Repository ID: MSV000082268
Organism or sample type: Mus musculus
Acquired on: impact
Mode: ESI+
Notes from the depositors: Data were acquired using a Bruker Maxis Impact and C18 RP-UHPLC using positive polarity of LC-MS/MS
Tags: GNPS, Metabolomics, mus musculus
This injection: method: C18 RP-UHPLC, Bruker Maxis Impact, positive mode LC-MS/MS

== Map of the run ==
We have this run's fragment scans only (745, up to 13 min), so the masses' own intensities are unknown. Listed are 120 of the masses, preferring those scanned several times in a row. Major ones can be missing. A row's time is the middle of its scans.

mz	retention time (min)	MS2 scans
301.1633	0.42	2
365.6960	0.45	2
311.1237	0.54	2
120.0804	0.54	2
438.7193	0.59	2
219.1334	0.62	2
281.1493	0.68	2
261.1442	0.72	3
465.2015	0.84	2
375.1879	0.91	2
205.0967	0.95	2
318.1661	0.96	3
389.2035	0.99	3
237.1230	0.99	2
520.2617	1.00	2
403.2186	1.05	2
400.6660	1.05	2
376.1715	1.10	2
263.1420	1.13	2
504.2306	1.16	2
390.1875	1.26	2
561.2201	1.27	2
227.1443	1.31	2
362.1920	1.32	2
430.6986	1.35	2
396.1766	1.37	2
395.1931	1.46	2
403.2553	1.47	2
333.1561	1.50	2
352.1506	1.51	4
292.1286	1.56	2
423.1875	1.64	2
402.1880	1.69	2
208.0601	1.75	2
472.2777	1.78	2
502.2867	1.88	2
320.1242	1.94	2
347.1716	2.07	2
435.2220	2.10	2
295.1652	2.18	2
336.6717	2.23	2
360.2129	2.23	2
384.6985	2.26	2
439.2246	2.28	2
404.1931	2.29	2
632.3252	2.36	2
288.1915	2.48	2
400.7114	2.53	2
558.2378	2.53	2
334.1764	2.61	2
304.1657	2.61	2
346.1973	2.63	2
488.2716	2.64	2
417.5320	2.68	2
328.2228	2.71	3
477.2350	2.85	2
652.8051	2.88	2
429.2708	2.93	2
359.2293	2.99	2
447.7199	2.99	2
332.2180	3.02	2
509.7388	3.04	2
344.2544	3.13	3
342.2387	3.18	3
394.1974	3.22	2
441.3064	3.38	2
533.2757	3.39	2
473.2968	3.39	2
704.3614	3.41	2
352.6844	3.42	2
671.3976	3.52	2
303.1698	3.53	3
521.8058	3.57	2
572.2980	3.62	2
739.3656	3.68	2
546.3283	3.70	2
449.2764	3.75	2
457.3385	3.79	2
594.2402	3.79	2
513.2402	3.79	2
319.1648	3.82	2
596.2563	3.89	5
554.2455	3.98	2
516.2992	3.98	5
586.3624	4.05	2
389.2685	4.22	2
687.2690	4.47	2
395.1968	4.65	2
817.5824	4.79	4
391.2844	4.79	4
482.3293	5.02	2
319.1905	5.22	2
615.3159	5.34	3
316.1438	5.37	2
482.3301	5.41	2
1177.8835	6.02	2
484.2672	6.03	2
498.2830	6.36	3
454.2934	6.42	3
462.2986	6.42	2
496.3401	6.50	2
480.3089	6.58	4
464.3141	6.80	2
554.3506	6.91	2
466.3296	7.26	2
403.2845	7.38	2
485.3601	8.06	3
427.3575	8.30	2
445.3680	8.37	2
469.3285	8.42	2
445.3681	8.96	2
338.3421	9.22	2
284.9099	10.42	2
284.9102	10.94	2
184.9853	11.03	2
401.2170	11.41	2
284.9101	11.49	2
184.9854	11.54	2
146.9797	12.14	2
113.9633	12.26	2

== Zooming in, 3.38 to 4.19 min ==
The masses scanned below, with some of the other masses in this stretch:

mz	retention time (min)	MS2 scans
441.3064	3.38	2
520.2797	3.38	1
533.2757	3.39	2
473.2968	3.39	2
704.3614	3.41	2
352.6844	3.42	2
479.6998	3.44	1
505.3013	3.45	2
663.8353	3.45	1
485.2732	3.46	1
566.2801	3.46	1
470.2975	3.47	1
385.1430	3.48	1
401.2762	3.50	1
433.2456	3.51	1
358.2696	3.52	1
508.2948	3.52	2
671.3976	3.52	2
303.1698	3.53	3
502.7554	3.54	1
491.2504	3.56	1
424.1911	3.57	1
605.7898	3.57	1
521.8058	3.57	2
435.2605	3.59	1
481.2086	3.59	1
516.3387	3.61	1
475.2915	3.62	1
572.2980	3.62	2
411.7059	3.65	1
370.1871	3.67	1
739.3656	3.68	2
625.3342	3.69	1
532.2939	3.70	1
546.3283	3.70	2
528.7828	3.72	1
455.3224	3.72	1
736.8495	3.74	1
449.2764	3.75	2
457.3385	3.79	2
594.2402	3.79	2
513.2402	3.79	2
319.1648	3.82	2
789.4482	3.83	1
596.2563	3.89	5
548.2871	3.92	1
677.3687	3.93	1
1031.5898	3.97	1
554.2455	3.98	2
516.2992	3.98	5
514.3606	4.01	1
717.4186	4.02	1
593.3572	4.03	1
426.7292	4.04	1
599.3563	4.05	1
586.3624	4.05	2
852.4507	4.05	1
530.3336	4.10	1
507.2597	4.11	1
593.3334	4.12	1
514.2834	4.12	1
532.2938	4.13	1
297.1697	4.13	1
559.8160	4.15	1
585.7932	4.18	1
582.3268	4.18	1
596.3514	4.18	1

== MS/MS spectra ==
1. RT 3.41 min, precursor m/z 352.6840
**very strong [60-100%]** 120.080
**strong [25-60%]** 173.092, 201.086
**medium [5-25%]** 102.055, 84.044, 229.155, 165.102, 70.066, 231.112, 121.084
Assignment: Small ions: 102.055 C4H8NO2+, 84.044 C4H6NO+. No confident formula. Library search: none.

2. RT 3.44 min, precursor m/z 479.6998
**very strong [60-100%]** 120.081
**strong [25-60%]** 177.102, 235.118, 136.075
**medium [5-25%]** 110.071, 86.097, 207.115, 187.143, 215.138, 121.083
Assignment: No confident formula. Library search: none.

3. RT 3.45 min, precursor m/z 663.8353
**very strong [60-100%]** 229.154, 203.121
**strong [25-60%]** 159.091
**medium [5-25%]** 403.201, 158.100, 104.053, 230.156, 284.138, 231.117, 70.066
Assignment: Small ions: 159.091 C10H11N2+. No confident formula. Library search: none.

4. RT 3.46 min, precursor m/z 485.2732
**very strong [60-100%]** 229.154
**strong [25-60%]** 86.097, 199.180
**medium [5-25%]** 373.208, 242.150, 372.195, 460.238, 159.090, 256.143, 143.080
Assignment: Small ions: 86.097 C5H12N+. No confident formula. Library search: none.

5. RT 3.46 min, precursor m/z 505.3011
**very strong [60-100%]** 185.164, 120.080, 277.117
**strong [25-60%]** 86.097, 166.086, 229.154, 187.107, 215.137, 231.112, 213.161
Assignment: C26H41N4O6+; most likely C26H40N4O6 as [M+H]+. No structure assigned. A better scan would help confirm this. (p = 0.83).
Peak formulas, by exact mass: 86.097 C5H12N+; 166.086 C9H12NO2+; 185.164 C10H21N2O+; 187.107 C8H15N2O3+; 229.154 C11H21N2O3+; 231.112 C13H15N2O2+; 277.117 C14H17N2O4+

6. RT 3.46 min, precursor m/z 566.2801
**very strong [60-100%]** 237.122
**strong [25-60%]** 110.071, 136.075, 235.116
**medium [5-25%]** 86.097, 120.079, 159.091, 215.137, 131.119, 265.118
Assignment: Small ions: 159.091 C10H11N2+, 136.075 C8H10NO+, 110.071 C5H8N3+, 86.097 C5H12N+. No confident formula. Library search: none.

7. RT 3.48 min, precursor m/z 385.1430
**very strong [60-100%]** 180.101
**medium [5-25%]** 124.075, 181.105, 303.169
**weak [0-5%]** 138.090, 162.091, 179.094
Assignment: Small ions: 124.075 C7H10NO+. Tentative formulas, best first: C17H25N2O6S+ 0.29. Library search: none.

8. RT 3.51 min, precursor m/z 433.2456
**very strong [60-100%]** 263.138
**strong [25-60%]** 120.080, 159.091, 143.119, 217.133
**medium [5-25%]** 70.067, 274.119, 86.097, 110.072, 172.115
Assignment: Tentative composition C22H33N4O5+. (p = 0.69).
Peak formulas, by exact mass: 86.097 C5H12N+; 159.091 C10H11N2+; 217.133 C13H17N2O+; 263.138 C14H19N2O3+; 274.119 C16H18O4+•

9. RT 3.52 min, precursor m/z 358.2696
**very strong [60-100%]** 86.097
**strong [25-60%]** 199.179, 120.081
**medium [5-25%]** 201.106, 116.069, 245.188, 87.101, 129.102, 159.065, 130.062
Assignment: C18H36N3O4+; most likely C18H35N3O4 as [M+H]+. No structure assigned. A better scan would help confirm this. (p = 0.92).
Peak formulas, by exact mass: 86.097 C5H12N+; 129.102 C6H13N2O+; 130.062 C4H8N3O2+; 159.065 C7H11O4+; 199.179 C11H23N2O+

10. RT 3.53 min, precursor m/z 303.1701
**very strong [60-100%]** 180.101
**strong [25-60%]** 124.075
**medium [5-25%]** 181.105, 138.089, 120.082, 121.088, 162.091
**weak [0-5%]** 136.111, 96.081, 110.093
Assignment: Tentative composition C17H23N2O3+. (p = 0.53).
Peak formulas, by exact mass: 124.075 C7H10NO+; 162.091 C10H12NO+; 180.101 C10H14NO2+

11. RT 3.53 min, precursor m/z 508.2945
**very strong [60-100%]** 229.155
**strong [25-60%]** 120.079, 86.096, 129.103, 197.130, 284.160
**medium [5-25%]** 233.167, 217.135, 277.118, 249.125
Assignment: Small ions: 86.096 C5H12N+. No confident formula. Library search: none.

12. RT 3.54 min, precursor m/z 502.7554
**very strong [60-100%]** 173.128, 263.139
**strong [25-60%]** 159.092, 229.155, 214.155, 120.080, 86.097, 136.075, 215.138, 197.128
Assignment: Small ions: 173.128 C8H17N2O2+, 136.075 C8H10NO+, 86.097 C5H12N+. No confident formula. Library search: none.

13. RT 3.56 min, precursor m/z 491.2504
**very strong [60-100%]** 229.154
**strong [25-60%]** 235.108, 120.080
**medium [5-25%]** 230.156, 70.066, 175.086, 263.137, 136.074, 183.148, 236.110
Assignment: Tentative composition C24H35N4O7+. (p = 0.88).
Peak formulas, by exact mass: 175.086 C10H11N2O+; 183.148 C10H19N2O+; 229.154 C11H21N2O3+; 235.108 C12H15N2O3+

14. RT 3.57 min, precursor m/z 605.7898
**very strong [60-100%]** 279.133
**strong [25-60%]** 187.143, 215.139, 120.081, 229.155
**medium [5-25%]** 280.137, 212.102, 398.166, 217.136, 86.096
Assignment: Small ions: 86.096 C5H12N+. No confident formula. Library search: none.

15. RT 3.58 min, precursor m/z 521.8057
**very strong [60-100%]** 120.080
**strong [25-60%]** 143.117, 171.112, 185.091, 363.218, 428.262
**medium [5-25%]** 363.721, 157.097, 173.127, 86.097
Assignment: Small ions: 157.097 C7H13N2O2+, 86.097 C5H12N+. No confident formula. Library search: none.

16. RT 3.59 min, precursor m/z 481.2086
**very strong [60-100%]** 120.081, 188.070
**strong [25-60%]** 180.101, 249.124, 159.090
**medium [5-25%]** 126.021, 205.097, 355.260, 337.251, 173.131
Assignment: Tentatively NC(Cc1ccccc1)C(=O)NC(CCC(=O)O)C(=O)NC(Cc1c[nH]c2ccccc12)C(=O)O or a related isomer (C25H28N4O6, [M+H]+). A better scan would help confirm this. (p = 0.52).
Structure candidates for C25H28N4O6 [M+H]+, most likely first: NC(Cc1ccccc1)C(=O)NC(CCC(=O)O)C(=O)NC(Cc1c[nH]c2ccccc12)C(=O)O 0.32; NC(CCC(=O)O)C(=O)NC(Cc1ccccc1)C(=O)NC(Cc1c[nH]c2ccccc12)C(=O)O 0.05; something else 0.63
Peak formulas, by exact mass: 180.101 C10H14NO2+; 188.070 C11H10NO2+; 205.097 C11H13N2O2+

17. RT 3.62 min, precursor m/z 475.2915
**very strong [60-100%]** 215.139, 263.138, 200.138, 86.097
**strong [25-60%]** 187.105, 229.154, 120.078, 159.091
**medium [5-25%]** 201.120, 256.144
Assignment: Tentative composition C25H39N4O5+. (p = 0.64).
Peak formulas, by exact mass: 86.097 C5H12N+; 159.091 C10H11N2+; 200.138 C9H18N3O2+; 215.139 C10H19N2O3+; 229.154 C11H21N2O3+; 256.144 C15H18N3O+; 263.138 C14H19N2O3+

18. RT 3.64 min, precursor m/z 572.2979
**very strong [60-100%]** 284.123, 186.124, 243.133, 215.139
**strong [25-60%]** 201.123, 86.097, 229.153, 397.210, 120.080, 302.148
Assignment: Small ions: 86.097 C5H12N+. No confident formula. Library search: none.

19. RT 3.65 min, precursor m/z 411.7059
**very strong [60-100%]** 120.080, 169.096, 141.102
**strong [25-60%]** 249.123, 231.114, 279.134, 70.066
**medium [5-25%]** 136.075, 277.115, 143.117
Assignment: Small ions: 143.117 C7H15N2O+, 141.102 C7H13N2O+, 136.075 C8H10NO+. No confident formula. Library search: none.

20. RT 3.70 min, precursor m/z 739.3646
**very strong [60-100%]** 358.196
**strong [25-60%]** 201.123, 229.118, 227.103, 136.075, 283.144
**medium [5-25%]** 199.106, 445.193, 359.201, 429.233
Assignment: C37H51N6O10+; most likely C37H50N6O10 as [M+H]+. No structure assigned. (p = 0.88). Likely class: Polypeptides.
Peak formulas, by exact mass: 136.075 C8H10NO+; 199.106 C9H15N2O3+; 201.123 C9H17N2O3+; 229.118 C10H17N2O4+; 283.144 C17H19N2O2+; 358.196 C16H28N3O6+; 429.233 C19H33N4O7+

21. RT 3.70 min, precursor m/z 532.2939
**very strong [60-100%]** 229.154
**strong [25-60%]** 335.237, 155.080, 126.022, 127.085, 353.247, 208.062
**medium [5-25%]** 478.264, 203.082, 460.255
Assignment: Composition C26H46NO8S+; not identified further. A better scan would help confirm this.

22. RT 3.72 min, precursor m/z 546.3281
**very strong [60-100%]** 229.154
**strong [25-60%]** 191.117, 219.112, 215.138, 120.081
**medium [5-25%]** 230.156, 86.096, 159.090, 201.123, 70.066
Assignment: C28H44N5O6+; most likely C28H43N5O6 as [M+H]+. No structure assigned. (p = 0.85).
Peak formulas, by exact mass: 70.066 C4H8N+; 86.096 C5H12N+; 159.090 C10H11N2+; 191.117 C11H15N2O+; 201.123 C9H17N2O3+; 215.138 C10H19N2O3+; 219.112 C12H15N2O2+; 229.154 C11H21N2O3+

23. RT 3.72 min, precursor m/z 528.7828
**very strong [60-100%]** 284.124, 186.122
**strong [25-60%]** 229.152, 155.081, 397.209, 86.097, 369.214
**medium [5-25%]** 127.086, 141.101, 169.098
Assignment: Small ions: 155.081 C7H11N2O2+, 127.086 C6H11N2O+. No confident formula. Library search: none.

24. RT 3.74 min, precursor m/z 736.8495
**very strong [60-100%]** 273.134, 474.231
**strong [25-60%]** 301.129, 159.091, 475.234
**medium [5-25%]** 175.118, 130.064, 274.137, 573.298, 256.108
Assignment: Small ions: 159.091 C10H11N2+, 130.064 C9H8N+. No confident formula. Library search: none.

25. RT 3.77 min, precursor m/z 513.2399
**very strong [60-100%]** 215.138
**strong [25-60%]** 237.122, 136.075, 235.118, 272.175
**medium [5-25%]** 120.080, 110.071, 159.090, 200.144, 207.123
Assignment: Small ions: 110.071 C5H8N3+. No confident formula. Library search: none.

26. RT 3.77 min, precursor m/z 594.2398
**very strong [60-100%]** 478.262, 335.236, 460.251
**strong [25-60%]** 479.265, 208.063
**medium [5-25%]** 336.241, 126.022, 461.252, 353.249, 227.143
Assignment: C26H44NO10S2+; most likely C26H43NO10S2 as [M+H]+. No structure assigned. (p = 0.86). Likely class: Steroids and steroid derivatives.
Structure candidates for C26H43NO10S2 [M+H]+, most likely first: CC(CCC(=O)NCCS(=O)(=O)O)C1CCC2C3C(=O)CC4CC(OS(=O)(=O)O)CCC4(C)C3CC(O)C12C (in silico) 0.04; CC(CCC(=O)NCCS(=O)(=O)O)C1CCC2C3C(OS(=O)(=O)O)CC4CC(=O)CCC4(C)C3CC(O)C12C (in silico) 0.03; CC(CCC(=O)NCCS(=O)(=O)O)C1CCC2C3C(O)CC4CC(=O)CCC4(C)C3CC(OS(=O)(=O)O)C12C (in silico) 0.03; something else 0.90
Peak formulas, by exact mass: 126.022 C2H8NO3S+; 208.063 C7H14NO4S+; 227.143 C16H19O+; 335.236 C24H31O+; 353.249 C21H37O2S+; 460.251 C22H38NO9+; 478.262 C22H40NO10+

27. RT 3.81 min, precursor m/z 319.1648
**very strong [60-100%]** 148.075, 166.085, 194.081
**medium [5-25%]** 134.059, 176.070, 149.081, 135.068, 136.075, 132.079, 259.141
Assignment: C17H23N2O4+; most likely C17H22N2O4 as [M+H]+. No structure assigned. (p = 0.88).
Peak formulas, by exact mass: 134.059 C8H8NO+; 135.068 C8H9NO+•; 136.075 C8H10NO+; 148.075 C9H10NO+; 166.085 C9H12NO2+; 176.070 C10H10NO2+; 194.081 C10H12NO3+

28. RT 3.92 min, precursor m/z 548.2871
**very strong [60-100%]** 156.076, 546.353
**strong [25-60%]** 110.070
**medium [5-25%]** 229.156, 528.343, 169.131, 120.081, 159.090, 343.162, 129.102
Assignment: Small ions: 156.076 C6H10N3O2+, 129.102 C6H13N2O+. No confident formula. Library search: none.

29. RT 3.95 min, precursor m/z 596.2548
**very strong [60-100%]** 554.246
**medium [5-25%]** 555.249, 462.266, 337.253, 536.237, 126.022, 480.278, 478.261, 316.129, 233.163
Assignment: C26H46NO10S2+; most likely C26H45NO10S2 as [M+H]+. No structure assigned. (p = 0.86). Likely class: Steroids and steroid derivatives.
Structure candidates for C26H45NO10S2 [M+H]+, most likely first: 3-Sulfocholyltaurine, CC(CCC(=O)NCCS(=O)(=O)O)C1CCC2C3C(O)CC4CC(OS(=O)(=O)O)CCC4(C)C3CC(O)C12C 0.45; CC(CCC(=O)NCCS(=O)(=O)O)C1CCC2C3C(OS(=O)(=O)O)CC4CC(O)CCC4(C)C3CC(O)C12C 0.07; something else 0.48
Peak formulas, by exact mass: 126.022 C2H8NO3S+; 337.253 C24H33O+; 554.246 C24H44NO9S2+ loss of C2H2O

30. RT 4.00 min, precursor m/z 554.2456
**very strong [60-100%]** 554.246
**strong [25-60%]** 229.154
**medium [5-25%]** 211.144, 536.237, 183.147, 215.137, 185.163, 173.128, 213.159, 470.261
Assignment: Small ions: 173.128 C8H17N2O2+. No confident formula. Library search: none.

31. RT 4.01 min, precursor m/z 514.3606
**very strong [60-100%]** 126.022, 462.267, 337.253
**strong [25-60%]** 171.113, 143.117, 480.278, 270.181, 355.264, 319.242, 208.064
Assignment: C25H48N5O6+; most likely C25H47N5O6 as [M+H]+. No structure assigned. A better scan would help confirm this. (p = 0.91).
Peak formulas, by exact mass: 143.117 C7H15N2O+; 171.113 C8H15N2O2+; 208.064 C13H8N2O+•; 270.181 C13H24N3O3+

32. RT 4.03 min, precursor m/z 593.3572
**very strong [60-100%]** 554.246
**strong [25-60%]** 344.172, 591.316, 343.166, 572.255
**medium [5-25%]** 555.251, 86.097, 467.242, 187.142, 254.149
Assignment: Small ions: 86.097 C5H12N+. No confident formula. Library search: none.

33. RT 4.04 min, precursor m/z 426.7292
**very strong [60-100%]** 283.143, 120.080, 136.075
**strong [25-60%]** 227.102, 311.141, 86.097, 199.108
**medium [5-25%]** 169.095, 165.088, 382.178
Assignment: Small ions: 136.075 C8H10NO+. No confident formula. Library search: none.

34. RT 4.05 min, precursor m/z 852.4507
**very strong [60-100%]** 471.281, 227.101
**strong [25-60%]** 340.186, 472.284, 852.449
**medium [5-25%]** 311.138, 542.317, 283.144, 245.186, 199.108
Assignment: Tentative composition C43H62N7O11+. (p = 0.69).
Peak formulas, by exact mass: 199.108 C9H15N2O3+; 227.101 C10H15N2O4+; 245.186 C12H25N2O3+; 283.144 C17H19N2O2+; 311.138 C18H19N2O3+; 471.281 C22H39N4O7+; 542.317 C25H44N5O8+; 852.449 C43H62N7O11+ precursor

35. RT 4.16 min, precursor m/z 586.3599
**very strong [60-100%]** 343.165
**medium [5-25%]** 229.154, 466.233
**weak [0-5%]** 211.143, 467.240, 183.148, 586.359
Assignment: No confident formula. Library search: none.

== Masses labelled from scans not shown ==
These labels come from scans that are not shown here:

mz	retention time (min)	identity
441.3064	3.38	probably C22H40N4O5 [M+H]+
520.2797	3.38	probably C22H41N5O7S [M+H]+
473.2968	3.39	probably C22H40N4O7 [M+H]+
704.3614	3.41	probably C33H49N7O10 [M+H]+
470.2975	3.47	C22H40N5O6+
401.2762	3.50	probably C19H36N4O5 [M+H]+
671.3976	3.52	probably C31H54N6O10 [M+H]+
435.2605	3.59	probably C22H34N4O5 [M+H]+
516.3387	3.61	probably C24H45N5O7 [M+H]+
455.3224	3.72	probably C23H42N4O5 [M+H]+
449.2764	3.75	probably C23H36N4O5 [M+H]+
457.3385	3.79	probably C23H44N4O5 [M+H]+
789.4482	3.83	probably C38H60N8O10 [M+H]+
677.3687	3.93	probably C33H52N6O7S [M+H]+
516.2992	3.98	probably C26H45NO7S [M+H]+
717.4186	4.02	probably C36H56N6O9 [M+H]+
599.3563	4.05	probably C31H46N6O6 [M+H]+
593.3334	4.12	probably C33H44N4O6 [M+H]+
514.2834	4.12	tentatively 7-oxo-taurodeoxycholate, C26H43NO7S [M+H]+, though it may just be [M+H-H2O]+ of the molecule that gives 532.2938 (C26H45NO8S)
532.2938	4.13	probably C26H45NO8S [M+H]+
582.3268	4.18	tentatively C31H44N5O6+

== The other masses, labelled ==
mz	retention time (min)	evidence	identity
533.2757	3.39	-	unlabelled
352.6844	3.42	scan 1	unlabelled
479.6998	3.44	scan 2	unlabelled
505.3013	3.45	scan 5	probably C26H40N4O6 [M+H]+
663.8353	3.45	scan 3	unlabelled
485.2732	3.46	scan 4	unlabelled
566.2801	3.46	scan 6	unlabelled
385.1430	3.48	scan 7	unlabelled
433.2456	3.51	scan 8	tentatively C22H33N4O5+
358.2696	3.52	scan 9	probably C18H35N3O4 [M+H]+
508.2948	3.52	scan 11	unlabelled
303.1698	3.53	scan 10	tentatively C17H23N2O3+
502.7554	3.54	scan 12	unlabelled
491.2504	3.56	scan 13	tentatively C24H35N4O7+
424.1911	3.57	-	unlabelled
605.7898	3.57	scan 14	unlabelled
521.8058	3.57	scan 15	unlabelled
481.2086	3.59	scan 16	tentatively NC(Cc1ccccc1)C(=O)NC(CCC(=O)O)C(=O)NC(Cc1c[nH]c2ccccc12)C(=O)O or an isomer, C25H28N4O6 [M+H]+
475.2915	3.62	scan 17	tentatively C25H39N4O5+
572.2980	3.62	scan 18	unlabelled
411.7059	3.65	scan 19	unlabelled
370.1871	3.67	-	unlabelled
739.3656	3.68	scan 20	probably C37H50N6O10 [M+H]+
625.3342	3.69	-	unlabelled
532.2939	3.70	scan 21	probably C26H46NO8S+
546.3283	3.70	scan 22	probably C28H43N5O6 [M+H]+
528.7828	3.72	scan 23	unlabelled
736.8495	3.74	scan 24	unlabelled
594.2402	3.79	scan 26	probably C26H43NO10S2 [M+H]+
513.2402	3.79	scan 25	unlabelled
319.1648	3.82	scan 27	probably C17H22N2O4 [M+H]+
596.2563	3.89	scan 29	probably C26H45NO10S2 [M+H]+
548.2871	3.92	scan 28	unlabelled
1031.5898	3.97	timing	probably [2M+H]+ of the molecule that gives 516.2992 (C26H45NO7S)
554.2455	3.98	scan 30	unlabelled
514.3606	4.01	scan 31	probably C25H47N5O6 [M+H]+
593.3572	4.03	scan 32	unlabelled
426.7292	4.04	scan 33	unlabelled
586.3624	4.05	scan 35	unlabelled
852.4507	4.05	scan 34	tentatively C43H62N7O11+
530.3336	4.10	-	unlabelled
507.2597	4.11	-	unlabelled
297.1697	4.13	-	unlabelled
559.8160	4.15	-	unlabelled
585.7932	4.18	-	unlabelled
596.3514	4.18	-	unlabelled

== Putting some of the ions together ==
- At 3.98 min, 2 masses probably come from one molecule, C26H45NO7S: 516.2992 [M+H]+ and 1031.5898 [2M+H]+.